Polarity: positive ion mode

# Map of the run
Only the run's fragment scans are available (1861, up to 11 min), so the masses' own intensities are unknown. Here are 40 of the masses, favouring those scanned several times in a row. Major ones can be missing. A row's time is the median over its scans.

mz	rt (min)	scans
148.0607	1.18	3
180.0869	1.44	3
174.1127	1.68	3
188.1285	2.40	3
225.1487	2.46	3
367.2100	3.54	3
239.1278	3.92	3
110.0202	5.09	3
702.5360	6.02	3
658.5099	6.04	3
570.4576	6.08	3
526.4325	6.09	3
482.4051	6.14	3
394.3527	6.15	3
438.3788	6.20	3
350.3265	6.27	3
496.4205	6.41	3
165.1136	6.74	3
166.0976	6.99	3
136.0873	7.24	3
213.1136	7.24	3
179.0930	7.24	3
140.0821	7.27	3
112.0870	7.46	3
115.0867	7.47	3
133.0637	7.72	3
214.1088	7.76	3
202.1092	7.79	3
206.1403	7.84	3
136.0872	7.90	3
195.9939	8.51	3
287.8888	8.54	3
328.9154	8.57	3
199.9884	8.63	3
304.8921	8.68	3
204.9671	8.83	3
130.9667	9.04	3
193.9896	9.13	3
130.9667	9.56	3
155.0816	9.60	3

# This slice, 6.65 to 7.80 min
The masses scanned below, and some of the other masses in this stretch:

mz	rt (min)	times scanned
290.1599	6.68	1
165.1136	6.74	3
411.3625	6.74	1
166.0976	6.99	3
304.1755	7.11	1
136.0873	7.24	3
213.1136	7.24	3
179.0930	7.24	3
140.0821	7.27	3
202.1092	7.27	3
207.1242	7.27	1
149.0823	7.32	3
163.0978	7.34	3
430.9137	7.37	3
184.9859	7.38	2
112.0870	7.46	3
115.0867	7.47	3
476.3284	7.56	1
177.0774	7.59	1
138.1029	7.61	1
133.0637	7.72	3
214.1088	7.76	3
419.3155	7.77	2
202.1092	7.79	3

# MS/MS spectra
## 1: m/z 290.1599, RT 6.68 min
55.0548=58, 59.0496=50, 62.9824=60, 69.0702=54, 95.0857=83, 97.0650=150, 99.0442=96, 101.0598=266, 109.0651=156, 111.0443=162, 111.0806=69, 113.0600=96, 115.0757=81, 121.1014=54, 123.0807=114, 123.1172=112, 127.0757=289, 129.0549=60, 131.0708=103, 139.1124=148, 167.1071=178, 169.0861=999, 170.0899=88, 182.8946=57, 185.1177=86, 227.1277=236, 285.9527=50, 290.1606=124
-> Likely formula C13H20O6 ([M+NH4]+, ion C13H24NO6+). Estimated probability 0.88.
Possible structures for C13H20O6 [M+NH4]+ (probability): 6,8-dioxotridecanedioic acid, O=C(O)CCCCC(=O)CC(=O)CCCCC(=O)O (0.05); CCC1CC(=O)OC(C)CC(=O)OC(C)CC(=O)O1 (0.03); CC(C)(CC(=O)CC(=O)CC(C)(C)C(=O)O)C(=O)O (in silico) (0.03); other (0.89)
Assigned peaks: 55.0548: C4H7+; 59.0496: C3H7O+; 69.0702: C5H9+; 95.0857: C7H11+; 97.0650: C6H9O+; 99.0442: C5H7O2+; 101.0598: C5H9O2+; 109.0651: C7H9O+; 111.0443: C6H7O2+; 111.0806: C7H11O+; 113.0600: C6H9O2+; 115.0757: C6H11O2+; 121.1014: C9H13+; 123.0807: C8H11O+; 123.1172: C9H15+; 127.0757: C7H11O2+; 129.0549: C6H9O3+; 131.0708: C6H11O3+; 139.1124: C9H15O+; 167.1071: C10H15O2+; 169.0861: C9H13O3+; 185.1177: C10H17O3+; 227.1277: C12H19O4+ loss of CH5NO2; 290.1606: C13H24NO6+ (precursor)

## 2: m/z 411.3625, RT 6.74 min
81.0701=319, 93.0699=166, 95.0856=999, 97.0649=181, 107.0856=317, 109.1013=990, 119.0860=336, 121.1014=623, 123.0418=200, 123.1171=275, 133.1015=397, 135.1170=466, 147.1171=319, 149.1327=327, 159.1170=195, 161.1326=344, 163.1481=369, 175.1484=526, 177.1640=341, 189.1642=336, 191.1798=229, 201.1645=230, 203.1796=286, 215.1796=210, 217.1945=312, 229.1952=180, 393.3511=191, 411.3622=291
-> Ion formula C29H47O+; adduct and structure open. Estimated probability 1.00.
Assigned peaks: 81.0701: C6H9+; 93.0699: C7H9+; 95.0856: C7H11+; 97.0649: C6H9O+; 107.0856: C8H11+; 109.1013: C8H13+; 119.0860: C9H11+; 121.1014: C9H13+; 123.1171: C9H15+; 133.1015: C10H13+; 135.1170: C10H15+; 147.1171: C11H15+; 149.1327: C11H17+; 159.1170: C12H15+; 161.1326: C12H17+; 163.1481: C12H19+; 175.1484: C13H19+; 177.1640: C13H21+; 189.1642: C14H21+; 191.1798: C14H23+; 201.1645: C15H21+; 203.1796: C15H23+; 215.1796: C16H23+; 217.1945: C16H25+; 229.1952: C17H25+; 393.3511: C29H45+ loss of H2O; 411.3622: C29H47O+ (precursor)

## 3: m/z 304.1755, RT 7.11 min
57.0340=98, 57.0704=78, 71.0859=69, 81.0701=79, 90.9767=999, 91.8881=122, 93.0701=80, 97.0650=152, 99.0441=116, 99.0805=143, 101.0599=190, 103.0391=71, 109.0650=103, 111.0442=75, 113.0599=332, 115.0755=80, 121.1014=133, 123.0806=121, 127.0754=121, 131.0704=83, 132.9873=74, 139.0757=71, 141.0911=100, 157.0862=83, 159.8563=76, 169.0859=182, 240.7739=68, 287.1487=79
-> Likely formula C14H22O6 ([M+NH4]+, ion C14H26NO6+). Estimated probability 0.95.
Assigned peaks: 57.0340: C3H5O+; 57.0704: C4H9+; 71.0859: C5H11+; 81.0701: C6H9+; 93.0701: C7H9+; 97.0650: C6H9O+; 99.0441: C5H7O2+; 99.0805: C6H11O+; 101.0599: C5H9O2+; 103.0391: C4H7O3+; 109.0650: C7H9O+; 111.0442: C6H7O2+; 113.0599: C6H9O2+; 115.0755: C6H11O2+; 121.1014: C9H13+; 123.0806: C8H11O+; 127.0754: C7H11O2+; 131.0704: C6H11O3+; 139.0757: C8H11O2+; 141.0911: C8H13O2+; 157.0862: C8H13O3+; 169.0859: C9H13O3+; 287.1487: C14H23O6+ loss of NH3

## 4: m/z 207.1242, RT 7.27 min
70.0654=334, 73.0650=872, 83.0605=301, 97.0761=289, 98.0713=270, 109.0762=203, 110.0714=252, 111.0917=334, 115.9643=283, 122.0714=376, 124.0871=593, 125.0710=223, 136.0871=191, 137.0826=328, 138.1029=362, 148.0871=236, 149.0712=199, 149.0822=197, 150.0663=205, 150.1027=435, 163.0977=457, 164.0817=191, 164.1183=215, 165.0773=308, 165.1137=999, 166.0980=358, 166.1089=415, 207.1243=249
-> Ion formula probably C10H15N4O+. Estimated probability 0.88.
Assigned peaks: 70.0654: C4H8N+; 73.0650: C4H9O+; 83.0605: C4H7N2+; 97.0761: C5H9N2+; 98.0713: C4H8N3+; 109.0762: C6H9N2+ loss of C4H6N2O; 110.0714: C5H8N3+ loss of C5H7NO; 111.0917: C6H11N2+ loss of C4H4N2O; 122.0714: C6H8N3+ loss of C4H7NO; 124.0871: C6H10N3+ loss of C4H5NO; 125.0710: C6H9N2O+ loss of C4H6N2; 136.0871: C7H10N3+ loss of C3H5NO; 137.0826: C6H9N4+ loss of C4H6O; 138.1029: C7H12N3+ loss of C3H3NO; 148.0871: C8H10N3+ loss of C2H5NO; 149.0712: C8H9N2O+ loss of C2H6N2; 149.0822: C7H9N4+ loss of C3H6O; 150.0663: C7H8N3O+ loss of C3H7N; 150.1027: C8H12N3+ loss of C2H3NO; 163.0977: C8H11N4+ loss of C2H4O; 164.0817: C8H10N3O+ loss of C2H5N; 164.1183: C9H14N3+ loss of HNCO; 165.0773: C7H9N4O+ loss of C3H6; 165.1137: C8H13N4+ loss of C2H2O; 166.0980: C8H12N3O+ loss of C2H3N; 207.1243: C10H15N4O+ (precursor)

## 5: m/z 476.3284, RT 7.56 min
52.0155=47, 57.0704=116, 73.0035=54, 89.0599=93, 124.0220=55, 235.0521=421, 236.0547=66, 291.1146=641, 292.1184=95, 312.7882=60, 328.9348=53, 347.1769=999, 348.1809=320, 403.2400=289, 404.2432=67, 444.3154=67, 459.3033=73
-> Tentatively bis(2,4-ditert-butylphenyl) hydrogen phosphite, CC(C)(C)c1ccc(OP(O)Oc2ccc(C(C)(C)C)cc2C(C)(C)C)c(C(C)(C)C)c1 (C28H43O3P, [M+NH4]+). Estimated probability 0.58.
Possible structures for C28H43O3P [M+NH4]+ (probability): bis(2,4-ditert-butylphenyl) hydrogen phosphite, CC(C)(C)c1ccc(OP(O)Oc2ccc(C(C)(C)C)cc2C(C)(C)C)c(C(C)(C)C)c1 (0.58); other (0.42)
Assigned peaks: 57.0704: C4H9+; 235.0521: C12H12O3P+; 291.1146: C16H20O3P+; 347.1769: C20H28O3P+; 403.2400: C24H36O3P+ loss of C4H11N; 459.3033: C28H44O3P+ loss of NH3

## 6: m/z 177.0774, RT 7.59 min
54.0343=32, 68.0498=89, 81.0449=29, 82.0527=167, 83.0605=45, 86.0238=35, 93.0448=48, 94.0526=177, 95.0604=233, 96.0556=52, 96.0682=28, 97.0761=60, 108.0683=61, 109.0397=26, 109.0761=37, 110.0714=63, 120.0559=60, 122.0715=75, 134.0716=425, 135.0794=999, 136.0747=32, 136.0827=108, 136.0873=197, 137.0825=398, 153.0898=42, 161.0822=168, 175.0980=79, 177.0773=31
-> Ion formula probably C8H9N4O+. Estimated probability 0.85.
Assigned peaks: 68.0498: C4H6N+; 83.0605: C4H7N2+ loss of C4H2N2O; 93.0448: C5H5N2+ loss of C3H4N2O; 94.0526: C5H6N2+•; 95.0604: C5H7N2+ loss of C3H2N2O; 110.0714: C5H8N3+ loss of C3HNO; 120.0559: C6H6N3+ loss of C2H3NO; 122.0715: C6H8N3+ loss of C2HNO; 134.0716: C7H8N3+ loss of HNCO; 135.0794: C7H9N3+•; 177.0773: C8H9N4O+ (precursor)

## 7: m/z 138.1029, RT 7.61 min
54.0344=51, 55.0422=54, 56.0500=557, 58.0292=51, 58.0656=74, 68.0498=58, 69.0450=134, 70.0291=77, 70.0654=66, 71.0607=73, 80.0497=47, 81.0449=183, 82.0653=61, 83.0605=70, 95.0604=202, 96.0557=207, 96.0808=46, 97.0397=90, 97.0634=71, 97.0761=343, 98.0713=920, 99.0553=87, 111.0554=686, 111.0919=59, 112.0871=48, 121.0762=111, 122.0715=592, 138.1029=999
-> Ion formula C7H12N3+; adduct and structure open. Estimated probability 0.96.
Assigned peaks: 54.0344: C3H4N+ loss of C4H8N2; 56.0500: C3H6N+ loss of C4H6N2; 58.0656: C3H8N+ loss of C4H4N2; 68.0498: C4H6N+ loss of C3H6N2; 69.0450: C3H5N2+ loss of C4H7N; 70.0654: C4H8N+ loss of C3H4N2; 71.0607: C3H7N2+ loss of C4H5N; 80.0497: C5H6N+ loss of C2H6N2; 81.0449: C4H5N2+ loss of C3H7N; 82.0653: C5H8N+ loss of C2H4N2; 83.0605: C4H7N2+ loss of C3H5N; 95.0604: C5H7N2+ loss of C2H5N; 96.0557: C4H6N3+ loss of C3H6; 96.0808: C6H10N+ loss of CH2N2; 97.0761: C5H9N2+ loss of C2H3N; 98.0713: C4H8N3+ loss of C3H4; 111.0919: C6H11N2+ loss of HCN; 112.0871: C5H10N3+ loss of C2H2; 121.0762: C7H9N2+ loss of NH3; 122.0715: C6H8N3+ loss of CH4; 138.1029: C7H12N3+ (precursor)

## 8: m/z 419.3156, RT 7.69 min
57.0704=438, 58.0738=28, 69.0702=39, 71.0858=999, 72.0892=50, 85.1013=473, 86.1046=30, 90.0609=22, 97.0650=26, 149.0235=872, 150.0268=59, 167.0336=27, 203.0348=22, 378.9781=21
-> Formula only (level 4): C26H42O4, [M+H]+.
Assigned peaks: 57.0704: C4H9+; 71.0858: C5H11+; 85.1013: C6H13+; 149.0235: C8H5O3+

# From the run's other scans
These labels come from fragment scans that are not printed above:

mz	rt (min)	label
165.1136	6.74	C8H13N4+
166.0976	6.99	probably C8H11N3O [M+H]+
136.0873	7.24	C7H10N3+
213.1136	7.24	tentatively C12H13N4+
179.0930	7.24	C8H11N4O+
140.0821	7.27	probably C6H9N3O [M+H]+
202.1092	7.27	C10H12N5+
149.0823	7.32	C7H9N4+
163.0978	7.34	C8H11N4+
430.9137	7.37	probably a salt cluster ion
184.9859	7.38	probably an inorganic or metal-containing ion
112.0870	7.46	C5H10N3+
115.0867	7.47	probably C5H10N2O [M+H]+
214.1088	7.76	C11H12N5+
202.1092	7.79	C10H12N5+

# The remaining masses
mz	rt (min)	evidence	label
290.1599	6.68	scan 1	probably C13H20O6 [M+NH4]+
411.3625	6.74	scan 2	C29H47O+
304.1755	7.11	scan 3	probably C14H22O6 [M+NH4]+
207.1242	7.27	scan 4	tentatively C10H15N4O+
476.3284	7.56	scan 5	tentatively bis(2,4-ditert-butylphenyl) hydrogen phosphite, C28H43O3P [M+NH4]+, usually a lab contaminant
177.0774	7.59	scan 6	tentatively C8H9N4O+
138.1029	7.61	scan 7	C7H12N3+
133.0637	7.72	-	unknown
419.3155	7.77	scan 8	probably C26H42O4 [M+H]+